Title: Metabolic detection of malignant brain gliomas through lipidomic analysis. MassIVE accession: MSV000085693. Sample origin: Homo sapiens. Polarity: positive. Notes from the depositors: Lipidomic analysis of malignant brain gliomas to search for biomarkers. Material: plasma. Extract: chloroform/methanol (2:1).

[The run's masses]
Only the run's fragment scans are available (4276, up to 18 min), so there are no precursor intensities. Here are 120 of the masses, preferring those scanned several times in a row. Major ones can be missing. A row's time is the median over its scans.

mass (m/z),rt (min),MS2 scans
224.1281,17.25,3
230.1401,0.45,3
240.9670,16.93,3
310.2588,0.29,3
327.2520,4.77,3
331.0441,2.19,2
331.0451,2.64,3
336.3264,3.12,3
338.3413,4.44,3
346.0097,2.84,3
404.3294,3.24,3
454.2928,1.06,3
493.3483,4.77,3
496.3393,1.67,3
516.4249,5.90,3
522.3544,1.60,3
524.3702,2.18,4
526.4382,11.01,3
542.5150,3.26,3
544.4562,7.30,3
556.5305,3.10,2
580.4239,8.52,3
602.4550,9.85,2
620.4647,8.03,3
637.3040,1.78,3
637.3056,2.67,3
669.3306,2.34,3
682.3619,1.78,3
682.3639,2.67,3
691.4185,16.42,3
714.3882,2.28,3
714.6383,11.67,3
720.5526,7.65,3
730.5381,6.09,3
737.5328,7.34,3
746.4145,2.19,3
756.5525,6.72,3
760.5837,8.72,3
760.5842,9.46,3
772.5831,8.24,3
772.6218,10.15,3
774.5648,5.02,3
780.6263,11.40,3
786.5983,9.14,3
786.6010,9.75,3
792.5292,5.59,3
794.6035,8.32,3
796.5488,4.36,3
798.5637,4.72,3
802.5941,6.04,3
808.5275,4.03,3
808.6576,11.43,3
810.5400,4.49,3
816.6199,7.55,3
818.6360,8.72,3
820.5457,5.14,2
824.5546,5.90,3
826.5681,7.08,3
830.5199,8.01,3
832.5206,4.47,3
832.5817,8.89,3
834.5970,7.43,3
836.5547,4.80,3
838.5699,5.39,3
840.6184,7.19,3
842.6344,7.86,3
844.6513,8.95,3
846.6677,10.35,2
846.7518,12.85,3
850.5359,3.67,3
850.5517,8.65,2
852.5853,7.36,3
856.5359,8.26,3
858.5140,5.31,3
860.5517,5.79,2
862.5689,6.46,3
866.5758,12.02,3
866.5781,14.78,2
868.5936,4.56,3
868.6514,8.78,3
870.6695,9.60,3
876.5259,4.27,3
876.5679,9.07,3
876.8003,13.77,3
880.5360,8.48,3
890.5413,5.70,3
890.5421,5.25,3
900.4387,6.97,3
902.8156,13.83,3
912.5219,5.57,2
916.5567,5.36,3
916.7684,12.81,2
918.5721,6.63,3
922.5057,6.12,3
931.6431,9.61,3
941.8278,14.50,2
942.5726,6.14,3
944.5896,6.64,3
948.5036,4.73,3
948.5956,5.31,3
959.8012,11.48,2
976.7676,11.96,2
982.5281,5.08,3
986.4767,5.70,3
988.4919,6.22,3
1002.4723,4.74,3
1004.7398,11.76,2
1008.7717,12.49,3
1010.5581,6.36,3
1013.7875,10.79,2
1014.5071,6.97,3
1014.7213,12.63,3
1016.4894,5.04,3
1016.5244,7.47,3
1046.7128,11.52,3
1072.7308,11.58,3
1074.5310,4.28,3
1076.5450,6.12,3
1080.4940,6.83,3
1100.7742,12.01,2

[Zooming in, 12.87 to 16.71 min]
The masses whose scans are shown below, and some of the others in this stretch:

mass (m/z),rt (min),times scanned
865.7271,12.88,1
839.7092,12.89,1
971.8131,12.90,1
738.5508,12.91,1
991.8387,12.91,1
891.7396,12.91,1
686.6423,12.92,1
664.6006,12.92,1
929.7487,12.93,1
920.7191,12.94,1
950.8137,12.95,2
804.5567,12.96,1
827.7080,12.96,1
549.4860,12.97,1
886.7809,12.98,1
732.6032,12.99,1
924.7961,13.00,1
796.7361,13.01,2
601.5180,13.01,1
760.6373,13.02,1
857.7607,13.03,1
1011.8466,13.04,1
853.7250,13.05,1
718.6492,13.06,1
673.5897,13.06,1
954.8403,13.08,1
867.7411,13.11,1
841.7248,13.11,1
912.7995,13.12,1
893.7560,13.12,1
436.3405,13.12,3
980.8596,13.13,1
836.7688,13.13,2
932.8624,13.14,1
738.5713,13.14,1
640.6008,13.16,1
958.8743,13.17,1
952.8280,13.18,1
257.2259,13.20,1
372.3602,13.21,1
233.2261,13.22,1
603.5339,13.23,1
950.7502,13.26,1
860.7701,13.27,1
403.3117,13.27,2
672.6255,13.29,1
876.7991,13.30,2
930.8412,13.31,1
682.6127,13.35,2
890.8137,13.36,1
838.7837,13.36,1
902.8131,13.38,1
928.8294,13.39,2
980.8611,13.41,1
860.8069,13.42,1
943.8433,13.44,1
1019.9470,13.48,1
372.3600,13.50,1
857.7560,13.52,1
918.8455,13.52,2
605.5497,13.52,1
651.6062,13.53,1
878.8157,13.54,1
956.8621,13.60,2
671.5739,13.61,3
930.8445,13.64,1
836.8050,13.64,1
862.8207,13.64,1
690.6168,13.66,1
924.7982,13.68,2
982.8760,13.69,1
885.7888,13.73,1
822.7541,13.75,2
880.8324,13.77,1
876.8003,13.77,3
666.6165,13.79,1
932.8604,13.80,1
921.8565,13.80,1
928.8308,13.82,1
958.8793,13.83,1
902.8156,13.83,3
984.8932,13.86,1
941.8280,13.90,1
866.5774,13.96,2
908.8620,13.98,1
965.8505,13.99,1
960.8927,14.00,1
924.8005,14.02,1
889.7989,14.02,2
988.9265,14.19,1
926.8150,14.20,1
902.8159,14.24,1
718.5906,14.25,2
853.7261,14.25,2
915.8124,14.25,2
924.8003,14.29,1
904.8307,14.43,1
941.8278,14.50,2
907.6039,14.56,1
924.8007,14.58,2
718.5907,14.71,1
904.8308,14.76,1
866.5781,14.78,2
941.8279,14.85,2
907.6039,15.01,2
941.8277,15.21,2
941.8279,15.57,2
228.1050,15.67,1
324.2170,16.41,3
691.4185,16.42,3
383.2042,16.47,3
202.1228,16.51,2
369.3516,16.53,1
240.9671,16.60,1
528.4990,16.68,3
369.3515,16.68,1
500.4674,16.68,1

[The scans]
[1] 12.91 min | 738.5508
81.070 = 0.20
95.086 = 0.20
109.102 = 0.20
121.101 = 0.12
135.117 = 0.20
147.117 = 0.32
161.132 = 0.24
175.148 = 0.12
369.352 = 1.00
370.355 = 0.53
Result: By mass alone: 161.132 C12H17+, 147.117 C11H15+, 135.117 C10H15+, 121.101 C9H13+, 109.102 C8H13+, 95.086 C7H11+, 81.070 C6H9+. Formula: undetermined. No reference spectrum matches.

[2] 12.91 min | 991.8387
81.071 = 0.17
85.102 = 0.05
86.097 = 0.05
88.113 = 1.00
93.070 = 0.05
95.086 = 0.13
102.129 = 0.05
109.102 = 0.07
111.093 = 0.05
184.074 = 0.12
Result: Best ion formula, uncertain: C63H111N2O6+. This ion alone may not settle the call. Confidence 0.89.
Peak assignments:
- 111.093 = C6H11N2+
- 109.102 = C8H13+
- 102.129 = C6H16N+
- 95.086 = C7H11+
- 93.070 = C7H9+
- 88.113 = C5H14N+
- 86.097 = C5H12N+
- 85.102 = C6H13+
- 81.071 = C6H9+

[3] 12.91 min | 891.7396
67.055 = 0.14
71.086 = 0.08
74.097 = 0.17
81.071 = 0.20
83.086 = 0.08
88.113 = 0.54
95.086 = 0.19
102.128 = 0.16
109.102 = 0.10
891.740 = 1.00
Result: Ion formula C56H100NaO6+; adduct and structure open. Confidence 0.97. Likely class: Glycerolipids.
Peak assignments:
- 891.740 = C56H100NaO6+ precursor
- 109.102 = C8H13+
- 95.086 = C7H11+
- 83.086 = C6H11+
- 81.071 = C6H9+
- 71.086 = C5H11+
- 67.055 = C5H7+

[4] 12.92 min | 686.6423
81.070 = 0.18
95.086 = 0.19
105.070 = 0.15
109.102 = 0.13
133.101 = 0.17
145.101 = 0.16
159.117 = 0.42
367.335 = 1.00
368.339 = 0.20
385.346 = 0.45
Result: Tentatively CCCCCCCCCCCCCCCCCC(=O)OC1CCC2(C)C3CCC4(C)C(C(C)CCCC(C)C)CCC4C3CC3OC32C1 or a related isomer (C45H80O3, [M+NH4]+). Confidence 0.52. Likely class: Steroids and steroid derivatives.
Peak assignments:
- 385.346 = C27H45O+
- 367.335 = C27H43+
- 159.117 = C12H15+
- 145.101 = C11H13+
- 133.101 = C10H13+
- 109.102 = C8H13+
- 105.070 = C8H9+
- 95.086 = C7H11+
- 81.070 = C6H9+
Possible structures for C45H80O3 [M+NH4]+ (probability):
- CCCCCCCCCCCCCCCCCC(=O)OC1CCC2(C)C3CCC4(C)C(C(C)CCCC(C)C)CCC4C3CC3OC32C1 19%
- CCCCCCCCCCCCCCCCCC(=O)OC1CC(O)CC2=CCC3C4CCC(C(C)CCCC(C)C)C4(C)CCC3C21C 8%
- CCCCCCCCCCCCCCCCCC(=O)OC1CCC2(C)C(=CC(O)C3C2CCC2(C)C(C(C)CCCC(C)C)CCC32)C1 5%
- none of these 68%

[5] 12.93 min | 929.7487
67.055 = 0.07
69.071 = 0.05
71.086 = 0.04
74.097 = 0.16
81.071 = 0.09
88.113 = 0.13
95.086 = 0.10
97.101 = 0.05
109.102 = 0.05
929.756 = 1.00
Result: Ion formula C59H102NaO6+; adduct and structure open. Confidence 0.90. Likely class: Glycerolipids.
Peak assignments:
- 929.756 = C59H102NaO6+ precursor
- 109.102 = C8H13+
- 97.101 = C7H13+
- 95.086 = C7H11+
- 81.071 = C6H9+
- 71.086 = C5H11+
- 69.071 = C5H9+
- 67.055 = C5H7+

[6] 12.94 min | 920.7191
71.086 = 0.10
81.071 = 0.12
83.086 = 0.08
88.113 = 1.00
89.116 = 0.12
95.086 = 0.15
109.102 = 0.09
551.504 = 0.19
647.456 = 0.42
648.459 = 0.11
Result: By mass alone: 109.102 C8H13+, 95.086 C7H11+, 88.113 C5H14N+, 83.086 C6H11+, 81.071 C6H9+, 71.086 C5H11+. Formula: undetermined. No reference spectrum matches.

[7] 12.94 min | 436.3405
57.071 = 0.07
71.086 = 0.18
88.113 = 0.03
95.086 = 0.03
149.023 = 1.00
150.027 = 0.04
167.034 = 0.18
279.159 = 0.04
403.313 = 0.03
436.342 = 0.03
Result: Ion C26H46NO4+, likely [M+NH4]+ of C26H42O4; structure open. Confidence 0.92. Likely class: Benzene and substituted derivatives.
Peak assignments:
- 436.342 = C26H46NO4+ precursor
- 279.159 = C16H23O4+
- 167.034 = C8H7O4+
- 149.023 = C8H5O3+
- 71.086 = C5H11+
- 57.071 = C4H9+
Possible structures for C26H42O4 [M+NH4]+ (probability):
- Dinonyl phthalate, CCCCCCCCCOC(=O)c1ccccc1C(=O)OCCCCCCCCC 11%
- Octyl decyl phthalate, CCCCCCCCCCOC(=O)c1ccccc1C(=O)OCCCCCCCC 5%
- 1-O-heptyl 2-O-undecyl benzene-1,2-dicarboxylate, CCCCCCCCCCCOC(=O)c1ccccc1C(=O)OCCCCCCC 4%
- bis(2-ethylheptyl) benzene-1,2-dicarboxylate, CCCCCC(CC)COC(=O)c1ccccc1C(=O)OCC(CC)CCCCC 3%
- none of these 77%

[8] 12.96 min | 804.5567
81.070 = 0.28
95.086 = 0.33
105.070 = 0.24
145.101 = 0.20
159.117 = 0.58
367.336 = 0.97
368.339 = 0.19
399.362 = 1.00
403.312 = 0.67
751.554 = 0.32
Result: By mass alone: 159.117 C12H15+, 145.101 C11H13+, 105.070 C8H9+, 95.086 C7H11+, 81.070 C6H9+. Formula: undetermined. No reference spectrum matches.

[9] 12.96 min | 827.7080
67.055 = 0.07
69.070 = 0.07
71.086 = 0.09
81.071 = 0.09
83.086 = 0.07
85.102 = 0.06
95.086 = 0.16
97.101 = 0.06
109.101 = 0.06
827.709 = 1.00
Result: Ion C51H96NaO6+, likely [M+Na]+ of C51H96O6; structure open. Confidence 0.88. Likely class: Glycerolipids.
Peak assignments:
- 827.709 = C51H96NaO6+ precursor
- 109.101 = C8H13+
- 97.101 = C7H13+
- 95.086 = C7H11+
- 85.102 = C6H13+
- 83.086 = C6H11+
- 81.071 = C6H9+
- 71.086 = C5H11+
- 69.070 = C5H9+
- 67.055 = C5H7+

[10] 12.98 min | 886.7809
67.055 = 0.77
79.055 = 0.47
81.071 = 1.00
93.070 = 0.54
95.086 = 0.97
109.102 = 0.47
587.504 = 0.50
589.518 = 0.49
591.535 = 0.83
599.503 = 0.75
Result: Level 3: TG 53:4 | C56H100O6 | [M+NH4]+.
Peak assignments:
- 599.503 = C39H67O4+
- 591.535 = C38H71O4+
- 589.518 = C38H69O4+
- 587.504 = C38H67O4+
- 109.102 = C8H13+
- 95.086 = C7H11+
- 93.070 = C7H9+
- 81.071 = C6H9+
- 79.055 = C6H7+
- 67.055 = C5H7+

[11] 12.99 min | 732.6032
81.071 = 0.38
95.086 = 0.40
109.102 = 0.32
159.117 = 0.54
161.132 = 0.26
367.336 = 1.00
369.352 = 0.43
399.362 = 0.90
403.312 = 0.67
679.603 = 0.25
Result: Best ion formula, uncertain: C47H83KNO2+. This ion alone may not settle the call. Confidence 0.61.
Peak assignments:
- 679.603 = C44H82KNO+•
- 399.362 = C28H47O+
- 369.352 = C27H45+
- 367.336 = C27H43+
- 161.132 = C12H17+
- 159.117 = C12H15+
- 109.102 = C8H13+
- 95.086 = C7H11+
- 81.071 = C6H9+

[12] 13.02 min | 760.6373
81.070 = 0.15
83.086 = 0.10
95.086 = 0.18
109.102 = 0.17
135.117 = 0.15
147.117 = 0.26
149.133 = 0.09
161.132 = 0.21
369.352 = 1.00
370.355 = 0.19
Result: By mass alone: 161.132 C12H17+, 149.133 C11H17+, 147.117 C11H15+, 135.117 C10H15+, 109.102 C8H13+, 95.086 C7H11+, 83.086 C6H11+, 81.070 C6H9+. Formula: undetermined. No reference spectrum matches.

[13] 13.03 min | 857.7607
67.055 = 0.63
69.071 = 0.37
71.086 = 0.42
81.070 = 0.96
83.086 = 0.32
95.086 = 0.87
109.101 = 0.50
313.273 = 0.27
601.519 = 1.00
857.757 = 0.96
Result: Ion C55H101O6+, likely [M+H]+ of C55H100O6; structure open. Confidence 0.84.
Peak assignments:
- 857.757 = C55H101O6+ precursor
- 601.519 = C39H69O4+
- 109.101 = C8H13+
- 95.086 = C7H11+
- 83.086 = C6H11+
- 81.070 = C6H9+
- 71.086 = C5H11+
- 69.071 = C5H9+
- 67.055 = C5H7+

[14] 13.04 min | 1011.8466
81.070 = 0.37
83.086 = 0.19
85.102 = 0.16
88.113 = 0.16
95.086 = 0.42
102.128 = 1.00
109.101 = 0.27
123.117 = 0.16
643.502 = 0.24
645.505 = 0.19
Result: By mass alone: 123.117 C9H15+, 109.101 C8H13+, 102.128 C6H16N+, 95.086 C7H11+, 88.113 C5H14N+, 85.102 C6H13+, 83.086 C6H11+, 81.070 C6H9+. Formula: undetermined. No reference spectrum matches.

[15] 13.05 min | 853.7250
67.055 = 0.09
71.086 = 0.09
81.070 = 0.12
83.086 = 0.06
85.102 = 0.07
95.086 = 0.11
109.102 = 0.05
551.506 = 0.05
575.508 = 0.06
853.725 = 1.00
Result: Ion C53H98NaO6+, likely [M+Na]+ of C53H98O6; structure open. Confidence 0.72. Likely class: Glycerolipids.
Peak assignments:
- 853.725 = C53H98NaO6+ precursor
- 575.508 = C37H67O4+
- 109.102 = C8H13+
- 95.086 = C7H11+
- 85.102 = C6H13+
- 83.086 = C6H11+
- 81.070 = C6H9+
- 71.086 = C5H11+
- 67.055 = C5H7+

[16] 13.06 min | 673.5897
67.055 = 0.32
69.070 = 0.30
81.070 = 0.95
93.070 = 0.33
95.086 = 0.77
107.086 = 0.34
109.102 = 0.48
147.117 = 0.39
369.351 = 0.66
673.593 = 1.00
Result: Probably CE 20:4, C47H76O2, as [M+H]+. Confidence 0.84.
Peak assignments:
- 673.593 = C47H77O2+ precursor
- 369.351 = C27H45+
- 147.117 = C11H15+
- 109.102 = C8H13+
- 107.086 = C8H11+
- 95.086 = C7H11+
- 93.070 = C7H9+
- 81.070 = C6H9+
- 69.070 = C5H9+
- 67.055 = C5H7+

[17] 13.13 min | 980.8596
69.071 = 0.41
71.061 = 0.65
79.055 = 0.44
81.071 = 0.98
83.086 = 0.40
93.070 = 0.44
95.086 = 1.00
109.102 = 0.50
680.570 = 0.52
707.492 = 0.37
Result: By mass alone: 109.102 C8H13+, 95.086 C7H11+, 93.070 C7H9+, 83.086 C6H11+, 81.071 C6H9+, 79.055 C6H7+, 71.061 C3H7N2+, 69.071 C5H9+. Formula: undetermined. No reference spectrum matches.

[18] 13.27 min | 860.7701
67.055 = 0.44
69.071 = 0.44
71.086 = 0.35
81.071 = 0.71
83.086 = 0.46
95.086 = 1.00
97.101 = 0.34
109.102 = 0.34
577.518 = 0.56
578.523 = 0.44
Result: Best ion formula, uncertain: C52H103NNaO6+. This ion alone may not settle the call. Confidence 0.73.
Peak assignments:
- 109.102 = C8H13+
- 97.101 = C7H13+
- 95.086 = C7H11+
- 83.086 = C6H11+
- 81.071 = C6H9+
- 71.086 = C5H11+
- 69.071 = C5H9+
- 67.055 = C5H7+

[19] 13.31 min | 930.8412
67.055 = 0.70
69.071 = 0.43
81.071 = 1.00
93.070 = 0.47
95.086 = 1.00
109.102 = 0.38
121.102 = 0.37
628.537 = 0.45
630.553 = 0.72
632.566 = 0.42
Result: Best ion formula, uncertain: C59H112NO6+. Confidence 0.74.
Peak assignments:
- 632.566 = C40H74NO4+
- 121.102 = C9H13+
- 109.102 = C8H13+
- 95.086 = C7H11+
- 93.070 = C7H9+
- 81.071 = C6H9+
- 69.071 = C5H9+
- 67.055 = C5H7+

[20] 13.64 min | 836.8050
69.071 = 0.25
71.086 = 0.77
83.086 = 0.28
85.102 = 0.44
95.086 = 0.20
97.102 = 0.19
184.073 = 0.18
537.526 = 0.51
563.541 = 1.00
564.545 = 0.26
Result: Ion C53H106NO5+, likely [M+NH4]+ of C53H102O5; structure open. Confidence 0.98. Likely class: Glycerolipids.
Peak assignments:
- 563.541 = C37H71O3+
- 537.526 = C35H69O3+
- 97.102 = C7H13+
- 95.086 = C7H11+
- 85.102 = C6H13+
- 83.086 = C6H11+
- 71.086 = C5H11+
- 69.071 = C5H9+

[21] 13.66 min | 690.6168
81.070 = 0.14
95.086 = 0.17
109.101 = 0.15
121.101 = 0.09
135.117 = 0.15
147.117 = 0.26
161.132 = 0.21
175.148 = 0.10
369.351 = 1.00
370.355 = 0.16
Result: Lipid: CE 20:4 (C47H76O2, [M+NH4]+).
Peak assignments:
- 369.351 = C27H45+
- 175.148 = C13H19+
- 161.132 = C12H17+
- 147.117 = C11H15+
- 135.117 = C10H15+
- 121.101 = C9H13+
- 109.101 = C8H13+
- 95.086 = C7H11+
- 81.070 = C6H9+

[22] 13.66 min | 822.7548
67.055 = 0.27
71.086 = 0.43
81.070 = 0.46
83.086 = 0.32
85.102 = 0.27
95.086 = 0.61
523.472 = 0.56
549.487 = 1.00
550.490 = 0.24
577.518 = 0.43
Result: Level 3: TG 48:1 | C51H96O6 | [M+NH4]+.
Peak assignments:
- 577.518 = C37H69O4+
- 549.487 = C35H65O4+
- 523.472 = C33H63O4+
- 95.086 = C7H11+
- 85.102 = C6H13+
- 83.086 = C6H11+
- 81.070 = C6H9+
- 71.086 = C5H11+
- 67.055 = C5H7+

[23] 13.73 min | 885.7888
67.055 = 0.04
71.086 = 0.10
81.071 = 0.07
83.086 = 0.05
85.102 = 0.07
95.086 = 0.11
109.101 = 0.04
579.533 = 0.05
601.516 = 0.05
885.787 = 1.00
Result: Ion C55H106NaO6+, likely [M+Na]+ of C55H106O6; structure open. Confidence 0.92. Likely class: Glycerolipids.
Peak assignments:
- 885.787 = C55H106NaO6+ precursor
- 601.516 = C37H70NaO4+
- 579.533 = C35H72NaO4+
- 109.101 = C8H13+
- 95.086 = C7H11+
- 85.102 = C6H13+
- 83.086 = C6H11+
- 81.071 = C6H9+
- 71.086 = C5H11+
- 67.055 = C5H7+

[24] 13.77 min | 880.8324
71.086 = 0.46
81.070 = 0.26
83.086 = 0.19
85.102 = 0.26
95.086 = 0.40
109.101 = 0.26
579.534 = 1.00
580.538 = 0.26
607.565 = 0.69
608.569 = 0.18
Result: Appears at about the same time as scan 23, and the two masses fit one molecule, C55H106O6, as [M+Na]+ there and [M+NH4]+ here. [M+NH4]+ of TG 52:0, C55H106O6 (rule-based lipid annotation).
Peak assignments:
- 607.565 = C39H75O4+
- 579.534 = C37H71O4+
- 109.101 = C8H13+
- 95.086 = C7H11+
- 85.102 = C6H13+
- 83.086 = C6H11+
- 81.070 = C6H9+
- 71.086 = C5H11+

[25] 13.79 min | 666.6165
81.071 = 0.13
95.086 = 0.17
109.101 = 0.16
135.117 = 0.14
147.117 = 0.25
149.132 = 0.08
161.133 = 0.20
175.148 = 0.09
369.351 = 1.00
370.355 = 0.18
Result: cholesteryl ester; CE 18:2; C45H76O2; [M+NH4]+.
Peak assignments:
- 369.351 = C27H45+
- 175.148 = C13H19+
- 161.133 = C12H17+
- 149.132 = C11H17+
- 147.117 = C11H15+
- 135.117 = C10H15+
- 109.101 = C8H13+
- 95.086 = C7H11+
- 81.071 = C6H9+

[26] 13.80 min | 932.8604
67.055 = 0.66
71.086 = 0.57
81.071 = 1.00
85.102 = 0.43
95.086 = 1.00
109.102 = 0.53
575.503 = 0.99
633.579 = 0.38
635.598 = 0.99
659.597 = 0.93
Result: Ion formula C59H114NO6+; adduct and structure open. Confidence 0.99. Likely class: Glycerolipids.
Peak assignments:
- 659.597 = C43H79O4+
- 635.598 = C41H79O4+
- 575.503 = C37H67O4+
- 109.102 = C8H13+
- 95.086 = C7H11+
- 85.102 = C6H13+
- 81.071 = C6H9+
- 71.086 = C5H11+
- 67.055 = C5H7+

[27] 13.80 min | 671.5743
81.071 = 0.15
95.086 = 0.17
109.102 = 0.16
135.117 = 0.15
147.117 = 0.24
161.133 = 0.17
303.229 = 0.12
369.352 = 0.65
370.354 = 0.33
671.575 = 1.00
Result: Lipid CE 18:2 (C45H76O2, [M+Na]+); chains and positions are not fixed. This ion alone may not settle the call. Confidence 0.91.
Peak assignments:
- 671.575 = C45H76NaO2+ precursor
- 303.229 = C18H32NaO2+
- 161.133 = C12H17+
- 147.117 = C11H15+
- 135.117 = C10H15+
- 109.102 = C8H13+
- 95.086 = C7H11+
- 81.071 = C6H9+

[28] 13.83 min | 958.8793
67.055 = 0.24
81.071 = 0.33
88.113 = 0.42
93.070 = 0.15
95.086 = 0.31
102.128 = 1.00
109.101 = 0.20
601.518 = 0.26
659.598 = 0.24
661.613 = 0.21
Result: Ion formula C61H116NO6+; adduct and structure open. Confidence 0.99. Likely class: Glycerolipids.
Peak assignments:
- 661.613 = C43H81O4+
- 659.598 = C43H79O4+
- 601.518 = C39H69O4+
- 109.101 = C8H13+
- 95.086 = C7H11+
- 93.070 = C7H9+
- 81.071 = C6H9+
- 67.055 = C5H7+

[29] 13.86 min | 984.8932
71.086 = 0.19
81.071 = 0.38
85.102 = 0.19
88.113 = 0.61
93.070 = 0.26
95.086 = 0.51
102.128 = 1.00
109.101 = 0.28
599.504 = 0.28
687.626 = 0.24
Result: Ion formula C63H118NO6+; adduct and structure open. Confidence 0.94. Likely class: Glycerolipids.
Peak assignments:
- 599.504 = C39H67O4+
- 109.101 = C8H13+
- 95.086 = C7H11+
- 93.070 = C7H9+
- 85.102 = C6H13+
- 81.071 = C6H9+
- 71.086 = C5H11+

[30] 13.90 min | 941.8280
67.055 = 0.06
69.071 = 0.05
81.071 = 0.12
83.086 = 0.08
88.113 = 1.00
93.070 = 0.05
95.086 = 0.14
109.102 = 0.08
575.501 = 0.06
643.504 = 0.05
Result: Ion formula C59H109N2O6+; adduct and structure open. This ion alone may not settle the call. Confidence 0.94.
Peak assignments:
- 643.504 = C39H67N2O5+
- 575.501 = C32H67N2O6+
- 109.102 = C8H13+
- 95.086 = C7H11+
- 93.070 = C7H9+
- 88.113 = C5H14N+
- 83.086 = C6H11+
- 81.071 = C6H9+
- 69.071 = C5H9+
- 67.055 = C5H7+

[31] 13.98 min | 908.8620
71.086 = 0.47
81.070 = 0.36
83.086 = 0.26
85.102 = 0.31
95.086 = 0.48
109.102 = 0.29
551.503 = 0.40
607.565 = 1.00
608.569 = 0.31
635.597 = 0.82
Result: Lipid: TG 54:0 (C57H110O6, [M+NH4]+).
Peak assignments:
- 635.597 = C41H79O4+
- 607.565 = C39H75O4+
- 551.503 = C35H67O4+
- 109.102 = C8H13+
- 95.086 = C7H11+
- 85.102 = C6H13+
- 83.086 = C6H11+
- 81.070 = C6H9+
- 71.086 = C5H11+

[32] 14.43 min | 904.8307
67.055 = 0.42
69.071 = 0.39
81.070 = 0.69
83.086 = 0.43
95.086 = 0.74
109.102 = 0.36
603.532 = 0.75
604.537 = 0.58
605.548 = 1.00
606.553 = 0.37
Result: Ion formula C57H110NO6+; adduct and structure open. Confidence 1.00. Likely class: Glycerolipids.
Peak assignments:
- 109.102 = C8H13+
- 95.086 = C7H11+
- 83.086 = C6H11+
- 81.070 = C6H9+
- 69.071 = C5H9+
- 67.055 = C5H7+

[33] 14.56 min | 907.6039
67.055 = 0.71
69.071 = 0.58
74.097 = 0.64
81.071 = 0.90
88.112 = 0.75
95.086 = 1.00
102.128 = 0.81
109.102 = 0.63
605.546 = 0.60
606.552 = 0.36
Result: By mass alone: 109.102 C8H13+, 102.128 C6H16N+, 95.086 C7H11+, 88.112 C5H14N+, 81.071 C6H9+, 74.097 C4H12N+, 69.071 C5H9+, 67.055 C5H7+. Formula: undetermined. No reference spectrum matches.

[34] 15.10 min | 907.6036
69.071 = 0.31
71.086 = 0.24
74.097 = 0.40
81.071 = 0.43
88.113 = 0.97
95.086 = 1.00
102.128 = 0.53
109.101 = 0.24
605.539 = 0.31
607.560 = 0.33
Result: By mass alone: 109.101 C8H13+, 102.128 C6H16N+, 95.086 C7H11+, 88.113 C5H14N+, 81.071 C6H9+, 74.097 C4H12N+, 71.086 C5H11+, 69.071 C5H9+. Formula: undetermined. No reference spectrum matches.

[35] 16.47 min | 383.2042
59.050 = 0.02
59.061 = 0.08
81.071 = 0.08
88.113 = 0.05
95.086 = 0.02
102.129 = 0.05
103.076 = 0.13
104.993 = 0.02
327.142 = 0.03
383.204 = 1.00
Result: Likely Tributyl citrate, CCCCOC(=O)CC(O)(CC(=O)OCCCC)C(=O)OCCCC (C18H32O7, [M+Na]+). Confidence 0.70.
Peak assignments:
- 383.204 = C18H32NaO7+ precursor
- 327.142 = C14H24NaO7+
- 103.076 = C5H11O2+ (*C(=O)OCCCC)
- 95.086 = C7H11+
- 81.071 = C6H9+
- 59.050 = C3H7O+
Possible structures for C18H32O7 [M+Na]+ (probability):
- Tributyl citrate, CCCCOC(=O)CC(O)(CC(=O)OCCCC)C(=O)OCCCC 70%
- none of these 30%

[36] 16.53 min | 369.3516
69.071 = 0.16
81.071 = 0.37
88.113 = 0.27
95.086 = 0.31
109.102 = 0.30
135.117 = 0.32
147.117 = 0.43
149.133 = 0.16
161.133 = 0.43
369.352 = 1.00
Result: Tentatively 5-beta-cholestan-3-beta,6-beta-diol, CC(C)CCCC(C)C1CCC2C3CC(O)C4CC(O)CCC4(C)C3CCC12C or a related isomer (C27H48O2, [M+H-2H2O]+). Confidence 0.66. Likely class: Steroids and steroid derivatives.
Peak assignments:
- 369.352 = C27H45+ precursor
- 161.133 = C12H17+
- 149.133 = C11H17+
- 147.117 = C11H15+
- 135.117 = C10H15+
- 109.102 = C8H13+
- 95.086 = C7H11+
- 81.071 = C6H9+
- 69.071 = C5H9+

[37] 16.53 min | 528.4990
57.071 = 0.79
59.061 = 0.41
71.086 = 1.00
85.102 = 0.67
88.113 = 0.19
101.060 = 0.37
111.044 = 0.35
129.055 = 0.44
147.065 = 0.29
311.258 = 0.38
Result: Ion C32H66NO4+, likely [M+NH4]+ of C32H62O4; structure open. Confidence 0.89. Likely class: Fatty Acyls.
Peak assignments:
- 147.065 = C6H11O4+
- 129.055 = C6H9O3+
- 111.044 = C6H7O2+
- 101.060 = C5H9O2+
- 85.102 = C6H13+
- 71.086 = C5H11+
- 57.071 = C4H9+
Possible structures for C32H62O4 [M+NH4]+ (probability):
- bis(11-methyldodecyl) hexanedioate, CC(C)CCCCCCCCCCOC(=O)CCCCC(=O)OCCCCCCCCCCC(C)C 16%
- ditridecyl hexanedioate, CCCCCCCCCCCCCOC(=O)CCCCC(=O)OCCCCCCCCCCCCC 12%
- none of these 72%

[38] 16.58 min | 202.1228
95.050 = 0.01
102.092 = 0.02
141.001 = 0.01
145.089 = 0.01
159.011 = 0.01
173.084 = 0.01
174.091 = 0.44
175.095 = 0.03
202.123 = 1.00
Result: Tentatively 6-ethoxy-2,4-dimethylquinoline, CCOc1ccc2nc(C)cc(C)c2c1 (C13H15NO, [M+H]+). Confidence 0.65.
Peak assignments:
- 202.123 = C13H16NO+ precursor
- 174.091 = C11H12NO+
- 102.092 = C5H12NO+
Possible structures for C13H15NO [M+H]+ (probability):
- 6-ethoxy-2,4-dimethylquinoline, CCOc1ccc2nc(C)cc(C)c2c1 65%
- none of these 35%

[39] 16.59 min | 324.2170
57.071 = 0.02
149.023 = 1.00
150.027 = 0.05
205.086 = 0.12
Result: Tentatively 2-O-(3-methylbutyl) 1-O-pentyl benzene-1,2-dicarboxylate, CCCCCOC(=O)c1ccccc1C(=O)OCCC(C)C or a related isomer (C18H26O4, [M+NH4]+). Confidence 0.51. Likely class: Benzene and substituted derivatives.
Peak assignments:
- 149.023 = C8H5O3+

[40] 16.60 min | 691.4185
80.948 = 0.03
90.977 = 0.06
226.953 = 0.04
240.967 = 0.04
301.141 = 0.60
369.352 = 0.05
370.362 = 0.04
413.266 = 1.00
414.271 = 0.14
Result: Best ion formula, uncertain: C40H60NaO8+. This scan alone may not settle the call. Confidence 0.64.
Peak assignments:
- 413.266 = C24H38NaO4+
- 301.141 = C16H22NaO4+

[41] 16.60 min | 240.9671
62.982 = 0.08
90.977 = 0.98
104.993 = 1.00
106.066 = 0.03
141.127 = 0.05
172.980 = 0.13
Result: Reads as salt cluster ion (C4H5O6Na4+). Confidence 0.97.

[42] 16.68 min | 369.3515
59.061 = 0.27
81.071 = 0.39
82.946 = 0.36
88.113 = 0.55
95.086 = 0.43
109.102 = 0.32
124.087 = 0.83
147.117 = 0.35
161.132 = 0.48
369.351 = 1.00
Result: Ion formula C27H45+; adduct and structure open. Confidence 0.98. Likely class: Steroids and steroid derivatives. This scan alone may not settle the call.
Peak assignments:
- 369.351 = C27H45+ precursor
- 161.132 = C12H17+
- 147.117 = C11H15+
- 109.102 = C8H13+
- 95.086 = C7H11+
- 81.071 = C6H9+
Possible structures (probability):
- Cholestan-3-One, CC(C)CCCC(C)C1CCC2C3CCC4CC(=O)CCC4(C)C3CCC12C as [M+H-H2O]+ 16%
- 5-beta-cholestan-3-beta,6-beta-diol, CC(C)CCCC(C)C1CCC2C3CC(O)C4CC(O)CCC4(C)C3CCC12C as [M+H-2H2O]+ 6%
- 5beta-cholestane-3alpha,7alpha-diol, CC(C)CCCC(C)C1CCC2C3C(O)CC4CC(O)CCC4(C)C3CCC12C as [M+H-2H2O]+ 6%
- 5alpha-Hydroxycholesterol, CC(C)CCCC(C)C1CCC2C3CCC4(O)CC(O)CCC4(C)C3CCC12C as [M+H-2H2O]+ 5%
- CC(C)CCCC(C)C1CCC2C3CCC4CC(O)CC(O)C4(C)C3CCC12C as [M+H-2H2O]+ 5%
- none of these 62%

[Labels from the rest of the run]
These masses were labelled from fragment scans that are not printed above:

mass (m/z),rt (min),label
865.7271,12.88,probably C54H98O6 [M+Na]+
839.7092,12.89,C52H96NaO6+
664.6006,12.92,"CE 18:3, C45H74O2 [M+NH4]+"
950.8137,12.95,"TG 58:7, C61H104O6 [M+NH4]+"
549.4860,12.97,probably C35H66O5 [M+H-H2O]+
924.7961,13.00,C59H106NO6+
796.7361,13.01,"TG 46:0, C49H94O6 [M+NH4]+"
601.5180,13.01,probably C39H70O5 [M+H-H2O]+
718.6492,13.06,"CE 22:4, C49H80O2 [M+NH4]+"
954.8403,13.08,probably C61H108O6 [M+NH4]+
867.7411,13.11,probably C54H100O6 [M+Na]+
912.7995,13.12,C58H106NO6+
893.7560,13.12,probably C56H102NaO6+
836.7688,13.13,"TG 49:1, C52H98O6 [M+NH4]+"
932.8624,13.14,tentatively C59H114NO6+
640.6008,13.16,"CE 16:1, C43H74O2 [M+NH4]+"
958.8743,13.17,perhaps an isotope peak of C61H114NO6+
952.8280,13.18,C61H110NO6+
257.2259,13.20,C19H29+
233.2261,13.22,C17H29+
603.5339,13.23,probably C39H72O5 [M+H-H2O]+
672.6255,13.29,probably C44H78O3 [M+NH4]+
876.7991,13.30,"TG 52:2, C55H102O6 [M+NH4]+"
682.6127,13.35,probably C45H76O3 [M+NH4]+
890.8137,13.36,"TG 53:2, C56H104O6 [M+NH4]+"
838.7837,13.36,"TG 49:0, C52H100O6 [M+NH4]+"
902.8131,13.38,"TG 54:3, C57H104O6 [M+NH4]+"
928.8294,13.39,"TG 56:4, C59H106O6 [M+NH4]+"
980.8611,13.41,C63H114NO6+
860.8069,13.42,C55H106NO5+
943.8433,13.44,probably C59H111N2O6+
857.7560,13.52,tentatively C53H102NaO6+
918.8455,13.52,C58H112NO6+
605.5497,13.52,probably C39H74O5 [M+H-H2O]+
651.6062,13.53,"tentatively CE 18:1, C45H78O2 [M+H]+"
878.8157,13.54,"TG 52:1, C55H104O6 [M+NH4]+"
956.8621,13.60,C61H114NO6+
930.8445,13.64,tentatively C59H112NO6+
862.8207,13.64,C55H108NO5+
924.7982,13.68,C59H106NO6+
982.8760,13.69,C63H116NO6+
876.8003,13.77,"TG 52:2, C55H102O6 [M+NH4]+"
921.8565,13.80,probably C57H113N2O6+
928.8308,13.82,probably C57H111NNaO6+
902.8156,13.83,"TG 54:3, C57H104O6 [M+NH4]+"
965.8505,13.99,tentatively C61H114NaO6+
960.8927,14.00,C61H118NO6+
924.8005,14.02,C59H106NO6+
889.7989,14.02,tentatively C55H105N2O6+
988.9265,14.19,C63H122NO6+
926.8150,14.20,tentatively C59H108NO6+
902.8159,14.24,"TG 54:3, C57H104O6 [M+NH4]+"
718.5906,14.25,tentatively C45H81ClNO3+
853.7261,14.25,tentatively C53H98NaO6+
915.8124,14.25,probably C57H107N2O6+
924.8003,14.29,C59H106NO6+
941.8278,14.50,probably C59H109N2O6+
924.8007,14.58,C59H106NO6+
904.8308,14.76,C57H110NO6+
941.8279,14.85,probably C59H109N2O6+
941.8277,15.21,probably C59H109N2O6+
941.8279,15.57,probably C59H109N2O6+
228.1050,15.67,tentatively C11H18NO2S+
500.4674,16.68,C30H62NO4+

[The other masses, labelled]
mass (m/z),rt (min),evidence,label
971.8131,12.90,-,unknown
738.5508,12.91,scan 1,unknown
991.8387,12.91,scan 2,tentatively C63H111N2O6+
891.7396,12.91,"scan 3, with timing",probably [M+Na]+ of the molecule that gives 886.7809 (TG 53:4)
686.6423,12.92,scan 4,"tentatively CCCCCCCCCCCCCCCCCC(=O)OC1CCC2(C)C3CCC4(C)C(C(C)CCCC(C)C)CCC4C3CC3OC32C1 or an isomer, C45H80O3 [M+NH4]+"
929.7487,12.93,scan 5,C59H102NaO6+
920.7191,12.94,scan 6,unknown
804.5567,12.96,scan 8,unknown
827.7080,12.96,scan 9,probably C51H96O6 [M+Na]+
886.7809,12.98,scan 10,"TG 53:4, C56H100O6 [M+NH4]+"
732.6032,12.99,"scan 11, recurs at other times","tentatively C47H83KNO2+ (perhaps background, or a peak's tail)"
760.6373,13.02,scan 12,unknown
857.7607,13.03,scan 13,probably C55H100O6 [M+H]+
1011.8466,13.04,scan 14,unknown
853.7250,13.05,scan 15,probably C53H98O6 [M+Na]+
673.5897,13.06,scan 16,"likely CE 20:4, C47H76O2 [M+H]+"
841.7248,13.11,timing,probably [M+Na]+ of the molecule that gives 836.7688 (TG 49:1)
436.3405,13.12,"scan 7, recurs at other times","probably C26H42O4 [M+NH4]+ (perhaps background, or a peak's tail)"
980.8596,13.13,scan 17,unknown
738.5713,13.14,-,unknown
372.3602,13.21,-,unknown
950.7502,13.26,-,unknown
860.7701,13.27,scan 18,tentatively C52H103NNaO6+
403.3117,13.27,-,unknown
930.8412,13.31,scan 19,tentatively C59H112NO6+
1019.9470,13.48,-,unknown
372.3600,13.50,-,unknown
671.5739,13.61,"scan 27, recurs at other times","likely CE 18:2, C45H76O2 [M+Na]+ (perhaps background, or a peak's tail)"
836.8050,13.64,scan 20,probably C53H102O5 [M+NH4]+
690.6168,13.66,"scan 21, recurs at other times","CE 20:4, C47H76O2 [M+NH4]+ (perhaps background, or a peak's tail)"
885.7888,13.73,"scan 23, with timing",probably [M+Na]+ of the molecule that gives 880.8324 (TG 52:0)
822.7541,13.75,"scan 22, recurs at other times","TG 48:1, C51H96O6 [M+NH4]+ (perhaps background, or a peak's tail)"
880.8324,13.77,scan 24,"TG 52:0, C55H106O6 [M+NH4]+"
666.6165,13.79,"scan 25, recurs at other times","CE 18:2, C45H76O2 [M+NH4]+ (perhaps background, or a peak's tail)"
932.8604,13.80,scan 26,C59H114NO6+
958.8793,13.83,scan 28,C61H116NO6+
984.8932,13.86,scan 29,C63H118NO6+
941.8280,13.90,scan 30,probably C59H109N2O6+
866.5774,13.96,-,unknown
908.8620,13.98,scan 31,"TG 54:0, C57H110O6 [M+NH4]+"
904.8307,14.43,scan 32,C57H110NO6+
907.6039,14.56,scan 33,unknown
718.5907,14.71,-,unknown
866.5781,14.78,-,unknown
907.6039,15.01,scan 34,unknown
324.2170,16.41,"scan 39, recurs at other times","tentatively 2-O-(3-methylbutyl) 1-O-pentyl benzene-1,2-dicarboxylate or an isomer, C18H26O4 [M+NH4]+, usually a lab contaminant (perhaps background, or a peak's tail)"
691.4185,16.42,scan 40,tentatively C40H60NaO8+
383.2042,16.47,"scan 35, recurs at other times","likely Tributyl citrate, C18H32O7 [M+Na]+, usually a lab contaminant (perhaps background, or a peak's tail)"
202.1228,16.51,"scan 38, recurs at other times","tentatively 6-ethoxy-2,4-dimethylquinoline, C13H15NO [M+H]+ (perhaps background, or a peak's tail)"
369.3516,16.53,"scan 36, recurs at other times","tentatively 5-beta-cholestan-3-beta,6-beta-diol or an isomer, C27H48O2 [M+H-2H2O]+ (perhaps background, or a peak's tail)"
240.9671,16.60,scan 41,probably a salt cluster ion
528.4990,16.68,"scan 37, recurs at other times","probably C32H62O4 [M+NH4]+ (perhaps background, or a peak's tail)"
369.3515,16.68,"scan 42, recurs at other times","probably C27H45+ (perhaps background, or a peak's tail)"

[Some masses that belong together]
- At 12.98 min, 2 masses probably come from one molecule, TG 53:4 (C56H100O6): 886.7809 [M+NH4]+ and 891.7396 [M+Na]+.
- At 13.13 min, 2 masses probably come from one molecule, TG 49:1 (C52H98O6): 836.7688 [M+NH4]+ and 841.7248 [M+Na]+.
- At 13.77 min, 2 masses probably come from one molecule, TG 52:0 (C55H106O6): 880.8324 [M+NH4]+ and 885.7888 [M+Na]+.